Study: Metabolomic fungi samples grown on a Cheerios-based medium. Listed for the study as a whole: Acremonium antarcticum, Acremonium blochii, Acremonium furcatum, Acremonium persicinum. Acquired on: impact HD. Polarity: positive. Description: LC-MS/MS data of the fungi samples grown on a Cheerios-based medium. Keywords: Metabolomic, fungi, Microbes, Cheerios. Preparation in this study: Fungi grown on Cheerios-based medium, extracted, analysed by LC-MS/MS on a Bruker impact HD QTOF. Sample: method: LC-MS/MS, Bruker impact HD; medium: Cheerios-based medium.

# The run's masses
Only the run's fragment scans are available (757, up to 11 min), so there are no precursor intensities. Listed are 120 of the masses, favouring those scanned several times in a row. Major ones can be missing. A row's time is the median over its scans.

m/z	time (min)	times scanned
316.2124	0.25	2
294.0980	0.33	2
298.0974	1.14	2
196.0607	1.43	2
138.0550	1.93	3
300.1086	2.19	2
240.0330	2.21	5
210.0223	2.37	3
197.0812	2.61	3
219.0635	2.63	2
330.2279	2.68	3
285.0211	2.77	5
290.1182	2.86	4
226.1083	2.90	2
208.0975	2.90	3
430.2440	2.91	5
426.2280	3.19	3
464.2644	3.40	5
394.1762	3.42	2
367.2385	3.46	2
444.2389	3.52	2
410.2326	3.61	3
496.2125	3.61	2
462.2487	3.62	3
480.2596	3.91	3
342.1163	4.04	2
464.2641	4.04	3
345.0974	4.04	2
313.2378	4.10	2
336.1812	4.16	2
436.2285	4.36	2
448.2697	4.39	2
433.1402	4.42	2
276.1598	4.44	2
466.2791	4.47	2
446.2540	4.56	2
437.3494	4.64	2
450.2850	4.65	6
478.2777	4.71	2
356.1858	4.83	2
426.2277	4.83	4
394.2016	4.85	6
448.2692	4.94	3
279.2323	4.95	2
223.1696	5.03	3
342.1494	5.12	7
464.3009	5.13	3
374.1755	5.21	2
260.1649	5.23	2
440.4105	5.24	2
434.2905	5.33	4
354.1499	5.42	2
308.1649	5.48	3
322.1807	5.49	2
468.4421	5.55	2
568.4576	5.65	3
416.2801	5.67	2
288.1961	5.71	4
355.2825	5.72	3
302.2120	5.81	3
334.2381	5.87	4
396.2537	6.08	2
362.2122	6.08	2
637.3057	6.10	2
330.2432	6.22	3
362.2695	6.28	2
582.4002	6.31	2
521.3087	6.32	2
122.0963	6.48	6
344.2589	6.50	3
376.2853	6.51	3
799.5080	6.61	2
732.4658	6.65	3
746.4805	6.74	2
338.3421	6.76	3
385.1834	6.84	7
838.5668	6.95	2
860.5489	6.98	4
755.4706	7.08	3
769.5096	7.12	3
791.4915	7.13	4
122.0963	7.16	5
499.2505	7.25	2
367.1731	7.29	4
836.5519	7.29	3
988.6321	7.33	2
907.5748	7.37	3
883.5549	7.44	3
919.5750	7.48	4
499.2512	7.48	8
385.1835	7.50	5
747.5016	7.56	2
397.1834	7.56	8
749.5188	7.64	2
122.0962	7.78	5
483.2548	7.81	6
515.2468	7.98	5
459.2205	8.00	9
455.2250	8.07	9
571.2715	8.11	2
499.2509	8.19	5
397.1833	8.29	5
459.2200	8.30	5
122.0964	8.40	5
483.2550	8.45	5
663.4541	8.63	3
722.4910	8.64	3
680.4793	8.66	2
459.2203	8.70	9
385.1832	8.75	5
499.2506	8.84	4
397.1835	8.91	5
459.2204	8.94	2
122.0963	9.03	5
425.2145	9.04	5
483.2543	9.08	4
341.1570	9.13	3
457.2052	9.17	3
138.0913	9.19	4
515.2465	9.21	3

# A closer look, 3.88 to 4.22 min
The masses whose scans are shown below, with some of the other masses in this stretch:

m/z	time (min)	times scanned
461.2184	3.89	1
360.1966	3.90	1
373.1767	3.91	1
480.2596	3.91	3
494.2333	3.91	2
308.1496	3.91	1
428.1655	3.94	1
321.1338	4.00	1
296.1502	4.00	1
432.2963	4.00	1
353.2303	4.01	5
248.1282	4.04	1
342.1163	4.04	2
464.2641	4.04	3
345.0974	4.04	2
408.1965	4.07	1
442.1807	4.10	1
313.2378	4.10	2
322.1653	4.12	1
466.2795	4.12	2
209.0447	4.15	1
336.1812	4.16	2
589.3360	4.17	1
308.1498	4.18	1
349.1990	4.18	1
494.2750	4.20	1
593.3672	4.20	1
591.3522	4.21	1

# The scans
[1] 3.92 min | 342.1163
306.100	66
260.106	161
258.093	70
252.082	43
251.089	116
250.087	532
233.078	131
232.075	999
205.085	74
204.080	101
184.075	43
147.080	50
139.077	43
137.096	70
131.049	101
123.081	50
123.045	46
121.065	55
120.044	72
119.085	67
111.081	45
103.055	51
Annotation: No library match. No formula scored well. Small ions: 137.096 C9H13O+.

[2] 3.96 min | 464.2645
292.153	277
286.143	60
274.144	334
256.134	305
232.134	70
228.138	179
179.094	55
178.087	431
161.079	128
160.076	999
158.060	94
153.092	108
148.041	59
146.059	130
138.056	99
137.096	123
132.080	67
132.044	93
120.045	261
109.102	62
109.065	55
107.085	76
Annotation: Ion formula probably C25H38NO7+.
Peaks:
  m/z 107.085 C8H11+
  m/z 109.065 C7H9O+
  m/z 109.102 C8H13+
  m/z 120.045 C7H6NO+
  m/z 132.044 C8H6NO+
  m/z 132.080 C9H10N+
  m/z 137.096 C9H13O+
  m/z 138.056 C7H8NO2+
  m/z 158.060 C10H8NO+
  m/z 160.076 C10H10NO+
  m/z 178.087 C10H12NO2+
  m/z 228.138 C15H18NO+
  m/z 232.134 C14H18NO2+
  m/z 256.134 C16H18NO2+
  m/z 274.144 C16H20NO3+

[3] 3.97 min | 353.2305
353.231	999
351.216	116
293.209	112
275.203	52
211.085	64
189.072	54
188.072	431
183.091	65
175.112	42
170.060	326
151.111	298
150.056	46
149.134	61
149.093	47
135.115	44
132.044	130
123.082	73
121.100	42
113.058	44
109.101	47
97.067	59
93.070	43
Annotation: Ion formula probably C18H34NaO5+. A better scan would help confirm this.

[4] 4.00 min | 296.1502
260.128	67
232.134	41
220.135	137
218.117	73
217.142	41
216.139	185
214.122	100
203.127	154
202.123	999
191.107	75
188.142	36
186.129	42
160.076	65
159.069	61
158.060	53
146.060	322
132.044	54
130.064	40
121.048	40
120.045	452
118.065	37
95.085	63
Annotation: Ion formula probably C15H22NO5+.
Peaks:
  m/z 95.085 C7H11+
  m/z 120.045 C7H6NO+
  m/z 146.060 C9H8NO+
  m/z 158.060 C10H8NO+
  m/z 160.076 C10H10NO+
  m/z 191.107 C12H15O2+
  m/z 202.123 C13H16NO+ loss of C2H6O4
  m/z 214.122 C14H16NO+
  m/z 216.139 C14H18NO+ loss of CH4O4
  m/z 218.117 C13H16NO2+ loss of C2H6O3
  m/z 232.134 C14H18NO2+ loss of CH2O2 + H2O
  m/z 260.128 C15H18NO3+ loss of 2 H2O

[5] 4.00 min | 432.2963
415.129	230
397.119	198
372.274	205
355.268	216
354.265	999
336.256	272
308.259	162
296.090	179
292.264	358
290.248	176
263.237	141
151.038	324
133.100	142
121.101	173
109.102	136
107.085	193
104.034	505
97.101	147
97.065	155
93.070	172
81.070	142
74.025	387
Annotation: C22H42NO7+; most likely C22H41NO7 as [M+H]+. No structure assigned.
Structure candidates for C22H41NO7 [M+H]+, most likely first:
  21% Sphingofungin C, CCCCCCC(O)CCCCCCC=CC(OC(C)=O)C(O)C(O)C(N)C(=O)O
  4% 4-acetyloxy-2-amino-3,5,14-trihydroxyicos-6-enoic acid, CCCCCCC(O)CCCCCCC=CC(O)C(OC(C)=O)C(O)C(N)C(=O)O
  75% none of these
Peaks:
  m/z 74.025 C2H4NO2+
  m/z 81.070 C6H9+
  m/z 93.070 C7H9+
  m/z 97.065 C6H9O+
  m/z 97.101 C7H13+
  m/z 104.034 C3H6NO3+
  m/z 109.102 C8H13+
  m/z 121.101 C9H13+
  m/z 263.237 C18H31O+
  m/z 290.248 C19H32NO+
  m/z 292.264 C19H34NO+
  m/z 308.259 C19H34NO2+
  m/z 354.265 C20H36NO4+ loss of C2H6O3
  m/z 372.274 C20H38NO5+ loss of C2H4O2

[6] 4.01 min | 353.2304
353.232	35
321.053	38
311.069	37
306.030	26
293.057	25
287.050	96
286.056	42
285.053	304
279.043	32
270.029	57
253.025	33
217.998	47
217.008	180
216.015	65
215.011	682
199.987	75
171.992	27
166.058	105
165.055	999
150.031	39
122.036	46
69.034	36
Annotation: Ion formula probably C18H34NaO5+. A better scan would help confirm this. Much of the strong signal is not assigned to this ion.

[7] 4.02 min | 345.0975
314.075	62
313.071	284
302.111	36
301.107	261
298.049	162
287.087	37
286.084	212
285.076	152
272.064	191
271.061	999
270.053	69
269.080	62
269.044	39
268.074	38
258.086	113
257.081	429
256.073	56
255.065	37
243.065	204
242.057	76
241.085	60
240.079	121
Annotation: Putatively Trypacidin (C18H16O7, [M+H]+): COC(=O)C1=CC(=O)C=C(OC)C12Oc1cc(C)cc(OC)c1C2=O. Compound class: Organoheterocyclic compounds / Benzofurans.
Peaks:
  m/z 240.079 C15H12O3+•
  m/z 241.085 C15H13O3+
  m/z 243.065 C14H11O4+
  m/z 255.065 C15H11O4+ loss of C3H6O3
  m/z 257.081 C15H13O4+ loss of C3H4O3
  m/z 269.044 C15H9O5+ loss of C3H8O2
  m/z 269.080 C16H13O4+ loss of C2H4O3
  m/z 271.061 C15H11O5+ loss of C3H6O2
  m/z 285.076 C16H13O5+ (*C1=CC(=O)C=C(OC)C12Oc1cc(C)cc(OC)c1C2=O)
  m/z 286.084 C16H14O5+•
  m/z 298.049 C16H10O6+•
  m/z 301.107 C17H17O5+ loss of CO2
  m/z 313.071 C17H13O6+ loss of CH4O

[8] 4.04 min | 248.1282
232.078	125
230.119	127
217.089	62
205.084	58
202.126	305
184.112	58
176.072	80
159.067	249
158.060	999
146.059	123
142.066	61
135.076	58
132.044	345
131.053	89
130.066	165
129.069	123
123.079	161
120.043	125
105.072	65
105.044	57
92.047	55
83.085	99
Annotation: C14H18NO3+; most likely C14H17NO3 as [M+H]+. No structure assigned.
Peaks:
  m/z 83.085 C6H11+
  m/z 130.066 C9H8N+
  m/z 132.044 C8H6NO+
  m/z 142.066 C10H8N+
  m/z 146.059 C9H8NO+
  m/z 158.060 C10H8NO+ loss of C4H10O2
  m/z 184.112 C13H14N+ loss of CH2O2 + H2O
  m/z 230.119 C14H16NO2+ loss of H2O

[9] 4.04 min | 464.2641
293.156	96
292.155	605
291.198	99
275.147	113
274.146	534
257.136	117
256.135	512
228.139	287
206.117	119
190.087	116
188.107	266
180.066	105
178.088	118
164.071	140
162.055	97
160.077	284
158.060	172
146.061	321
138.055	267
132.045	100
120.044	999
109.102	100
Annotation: Ion formula probably C25H38NO7+.
Peaks:
  m/z 109.102 C8H13+
  m/z 120.044 C7H6NO+
  m/z 132.045 C8H6NO+
  m/z 138.055 C7H8NO2+
  m/z 146.061 C9H8NO+
  m/z 158.060 C10H8NO+
  m/z 162.055 C9H8NO2+
  m/z 164.071 C9H10NO2+
  m/z 180.066 C9H10NO3+
  m/z 188.107 C12H14NO+
  m/z 190.087 C11H12NO2+
  m/z 206.117 C12H16NO2+
  m/z 228.139 C15H18NO+
  m/z 292.155 C16H22NO4+

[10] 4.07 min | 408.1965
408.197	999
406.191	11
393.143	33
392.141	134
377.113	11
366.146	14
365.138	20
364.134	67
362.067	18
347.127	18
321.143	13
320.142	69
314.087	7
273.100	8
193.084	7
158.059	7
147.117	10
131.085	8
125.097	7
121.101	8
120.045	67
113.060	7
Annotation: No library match. No formula scored well. Small ions: 147.117 C11H15+, 131.085 C10H11+, 121.101 C9H13+, 113.060 C6H9O2+.

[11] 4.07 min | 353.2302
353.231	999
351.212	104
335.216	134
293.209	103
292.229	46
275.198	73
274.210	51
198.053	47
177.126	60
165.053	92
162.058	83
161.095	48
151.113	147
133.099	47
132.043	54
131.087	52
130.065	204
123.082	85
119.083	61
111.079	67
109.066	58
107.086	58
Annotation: Ion formula probably C18H34NaO5+. A better scan would help confirm this.

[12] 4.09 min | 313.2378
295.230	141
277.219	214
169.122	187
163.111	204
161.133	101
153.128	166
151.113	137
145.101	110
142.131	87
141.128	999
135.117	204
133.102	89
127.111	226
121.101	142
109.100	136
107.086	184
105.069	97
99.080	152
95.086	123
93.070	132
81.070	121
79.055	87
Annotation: Composition C18H33O4+; not identified further.
Peaks:
  m/z 79.055 C6H7+
  m/z 81.070 C6H9+
  m/z 93.070 C7H9+
  m/z 95.086 C7H11+
  m/z 99.080 C6H11O+
  m/z 107.086 C8H11+
  m/z 109.100 C8H13+
  m/z 121.101 C9H13+
  m/z 127.111 C8H15O+
  m/z 133.102 C10H13+
  m/z 135.117 C10H15+
  m/z 141.128 C9H17O+
  m/z 145.101 C11H13+
  m/z 151.113 C10H15O+
  m/z 153.128 C10H17O+
  m/z 161.133 C12H17+
  m/z 163.111 C11H15O+
  m/z 169.122 C10H17O2+

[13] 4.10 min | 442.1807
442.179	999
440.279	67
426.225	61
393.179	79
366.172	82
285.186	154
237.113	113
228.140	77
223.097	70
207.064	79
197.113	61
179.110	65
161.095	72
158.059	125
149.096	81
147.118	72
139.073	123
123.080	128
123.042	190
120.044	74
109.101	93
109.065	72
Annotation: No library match. No formula scored well. Small ions: 109.101 C8H13+.

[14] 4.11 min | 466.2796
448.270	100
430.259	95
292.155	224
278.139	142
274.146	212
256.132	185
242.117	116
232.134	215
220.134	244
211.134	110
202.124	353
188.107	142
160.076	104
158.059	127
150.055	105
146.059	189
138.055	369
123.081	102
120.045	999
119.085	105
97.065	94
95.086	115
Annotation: Ion formula probably C25H40NO7+.
Peaks:
  m/z 95.086 C7H11+
  m/z 97.065 C6H9O+
  m/z 119.085 C9H11+
  m/z 150.055 C8H8NO2+
  m/z 158.059 C10H8NO+
  m/z 160.076 C10H10NO+
  m/z 188.107 C12H14NO+
  m/z 202.124 C13H16NO+
  m/z 211.134 C12H19O3+
  m/z 220.134 C13H18NO2+
  m/z 232.134 C14H18NO2+
  m/z 242.117 C15H16NO2+
  m/z 256.132 C13H20O5+•
  m/z 278.139 C15H20NO4+
  m/z 292.155 C16H22NO4+
  m/z 430.259 C25H36NO5+ loss of 2 H2O
  m/z 448.270 C25H38NO6+ loss of H2O

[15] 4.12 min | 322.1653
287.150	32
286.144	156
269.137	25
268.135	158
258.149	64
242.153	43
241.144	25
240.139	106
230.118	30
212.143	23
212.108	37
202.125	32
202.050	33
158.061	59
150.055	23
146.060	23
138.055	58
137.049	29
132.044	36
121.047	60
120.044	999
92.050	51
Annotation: C17H24NO5+; most likely C17H23NO5 as [M+H]+. No structure assigned.
Structure candidates for C17H23NO5 [M+H]+, most likely first:
  19% CCOC(=O)c1ccccc1NC(=O)CCC(C(=O)O)C(C)C
  3% 2-[3-(2-methoxycarbonylanilino)-3-oxopropyl]hexanoic acid, CCCCC(CCC(=O)Nc1ccccc1C(=O)OC)C(=O)O
  78% none of these
Peaks:
  m/z 92.050 C6H6N+
  m/z 120.044 C7H6NO+
  m/z 138.055 C7H8NO2+
  m/z 158.061 C10H8NO+
  m/z 240.139 C16H18NO+
  m/z 242.153 C16H20NO+ loss of CH4O4
  m/z 258.149 C16H20NO2+ loss of CH2O2 + H2O
  m/z 268.135 C17H18NO2+ loss of 3 H2O
  m/z 286.144 C17H20NO3+ loss of 2 H2O

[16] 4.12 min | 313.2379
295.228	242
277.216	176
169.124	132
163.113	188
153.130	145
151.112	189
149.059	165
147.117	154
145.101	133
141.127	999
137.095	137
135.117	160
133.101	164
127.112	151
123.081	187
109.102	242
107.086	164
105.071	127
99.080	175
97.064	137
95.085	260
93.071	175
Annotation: Composition C18H33O4+; not identified further.
Peaks:
  m/z 93.071 C7H9+
  m/z 95.085 C7H11+
  m/z 97.064 C6H9O+
  m/z 99.080 C6H11O+
  m/z 107.086 C8H11+
  m/z 109.102 C8H13+
  m/z 127.112 C8H15O+
  m/z 133.101 C10H13+
  m/z 135.117 C10H15+
  m/z 141.127 C9H17O+
  m/z 145.101 C11H13+
  m/z 147.117 C11H15+
  m/z 149.059 C9H9O2+
  m/z 151.112 C10H15O+
  m/z 163.113 C11H15O+
  m/z 277.216 C18H29O2+ loss of 2 H2O
  m/z 295.228 C18H31O3+ loss of H2O

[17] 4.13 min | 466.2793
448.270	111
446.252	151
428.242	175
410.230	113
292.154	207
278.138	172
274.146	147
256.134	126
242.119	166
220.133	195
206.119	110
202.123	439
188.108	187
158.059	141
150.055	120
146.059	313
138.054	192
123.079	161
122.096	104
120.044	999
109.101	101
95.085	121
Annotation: Ion formula probably C25H40NO7+. A better scan would help confirm this.
Peaks:
  m/z 95.085 C7H11+
  m/z 109.101 C8H13+
  m/z 150.055 C8H8NO2+
  m/z 188.108 C12H14NO+
  m/z 202.123 C13H16NO+
  m/z 206.119 C12H16NO2+
  m/z 220.133 C13H18NO2+
  m/z 256.134 C16H18NO2+
  m/z 278.138 C15H20NO4+
  m/z 292.154 C16H22NO4+
  m/z 410.230 C22H34O7+•
  m/z 448.270 C25H38NO6+ loss of H2O

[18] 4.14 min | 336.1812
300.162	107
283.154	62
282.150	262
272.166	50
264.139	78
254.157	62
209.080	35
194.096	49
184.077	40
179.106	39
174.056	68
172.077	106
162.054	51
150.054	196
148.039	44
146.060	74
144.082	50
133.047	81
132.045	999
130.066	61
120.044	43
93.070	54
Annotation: Ion formula probably C18H26NO5+.
Peaks:
  m/z 93.070 C7H9+
  m/z 120.044 C7H6NO+
  m/z 130.066 C9H8N+
  m/z 132.045 C8H6NO+
  m/z 146.060 C9H8NO+
  m/z 148.039 C8H6NO2+
  m/z 162.054 C9H8NO2+
  m/z 174.056 C10H8NO2+
  m/z 264.139 C18H18NO+
  m/z 272.166 C17H22NO2+ loss of CH2O2 + H2O
  m/z 282.150 C18H20NO2+ loss of 3 H2O

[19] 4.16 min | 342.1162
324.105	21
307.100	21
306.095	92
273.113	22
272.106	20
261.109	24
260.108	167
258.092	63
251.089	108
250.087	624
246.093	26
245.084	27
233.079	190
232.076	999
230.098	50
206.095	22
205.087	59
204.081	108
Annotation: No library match. Candidate ion formulas, none certain: C19H20NO3S+, score 0.77. The first would be C19H19NO3S as [M+H]+. Assuming C19H20NO3S+: fragments: 306.095 C19H16NOS+, 260.108 C18H14NO+, 258.092 C18H12NO+, 250.087 C16H12NO2+, 232.076 C16H10NO+, 205.087 C12H13O3+, 204.081 C15H10N+.

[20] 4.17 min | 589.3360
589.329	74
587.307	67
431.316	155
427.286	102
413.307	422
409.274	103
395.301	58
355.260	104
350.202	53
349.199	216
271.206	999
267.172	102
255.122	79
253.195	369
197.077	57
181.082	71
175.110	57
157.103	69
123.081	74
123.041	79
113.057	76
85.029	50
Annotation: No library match. No formula scored well. Losses from the precursor: C6H12O6 to 409.274.

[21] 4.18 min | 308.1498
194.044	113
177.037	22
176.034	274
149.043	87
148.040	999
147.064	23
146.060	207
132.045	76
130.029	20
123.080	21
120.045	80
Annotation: C16H22NO5+; most likely C16H21NO5 as [M+H]+. No structure assigned.
Peaks:
  m/z 120.045 C7H6NO+
  m/z 132.045 C8H6NO+
  m/z 146.060 C9H8NO+
  m/z 148.040 C8H6NO2+
  m/z 176.034 C9H6NO3+

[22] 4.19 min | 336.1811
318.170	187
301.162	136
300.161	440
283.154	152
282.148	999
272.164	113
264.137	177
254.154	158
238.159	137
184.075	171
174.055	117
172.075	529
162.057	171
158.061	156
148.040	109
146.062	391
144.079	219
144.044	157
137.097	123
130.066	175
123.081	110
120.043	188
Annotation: Ion formula probably C18H26NO5+. A better scan would help confirm this.
Peaks:
  m/z 130.066 C9H8N+
  m/z 144.044 C9H6NO+
  m/z 148.040 C8H6NO2+
  m/z 158.061 C10H8NO+
  m/z 172.075 C11H10NO+
  m/z 174.055 C10H8NO2+
  m/z 184.075 C12H10NO+
  m/z 238.159 C17H20N+
  m/z 254.154 C17H20NO+
  m/z 264.137 C15H20O4+•
  m/z 272.164 C17H22NO2+ loss of CH2O2 + H2O
  m/z 282.148 C18H20NO2+ loss of 3 H2O
  m/z 300.161 C18H22NO3+ loss of 2 H2O
  m/z 318.170 C18H24NO4+ loss of H2O

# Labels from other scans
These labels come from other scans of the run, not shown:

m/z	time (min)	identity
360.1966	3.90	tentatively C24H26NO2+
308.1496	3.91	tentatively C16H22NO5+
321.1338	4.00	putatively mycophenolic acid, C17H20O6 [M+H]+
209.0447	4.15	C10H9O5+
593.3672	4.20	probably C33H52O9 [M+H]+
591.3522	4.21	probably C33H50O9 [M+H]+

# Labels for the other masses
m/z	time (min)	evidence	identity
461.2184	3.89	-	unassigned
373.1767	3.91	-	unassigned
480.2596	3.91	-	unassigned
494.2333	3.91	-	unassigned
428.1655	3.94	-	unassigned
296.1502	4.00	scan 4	tentatively C15H22NO5+
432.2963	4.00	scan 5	probably C22H41NO7 [M+H]+
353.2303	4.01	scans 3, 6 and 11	tentatively C18H34NaO5+
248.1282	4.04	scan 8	probably C14H17NO3 [M+H]+
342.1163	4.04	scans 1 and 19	unassigned
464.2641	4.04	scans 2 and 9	tentatively C25H38NO7+
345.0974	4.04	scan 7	putatively Trypacidin, C18H16O7 [M+H]+
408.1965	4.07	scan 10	unassigned
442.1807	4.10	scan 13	unassigned
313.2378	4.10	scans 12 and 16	C18H33O4+
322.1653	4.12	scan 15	probably C17H23NO5 [M+H]+
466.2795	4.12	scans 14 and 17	tentatively C25H40NO7+
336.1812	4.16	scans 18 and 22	tentatively C18H26NO5+
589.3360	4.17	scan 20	unassigned
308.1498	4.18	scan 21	probably C16H21NO5 [M+H]+
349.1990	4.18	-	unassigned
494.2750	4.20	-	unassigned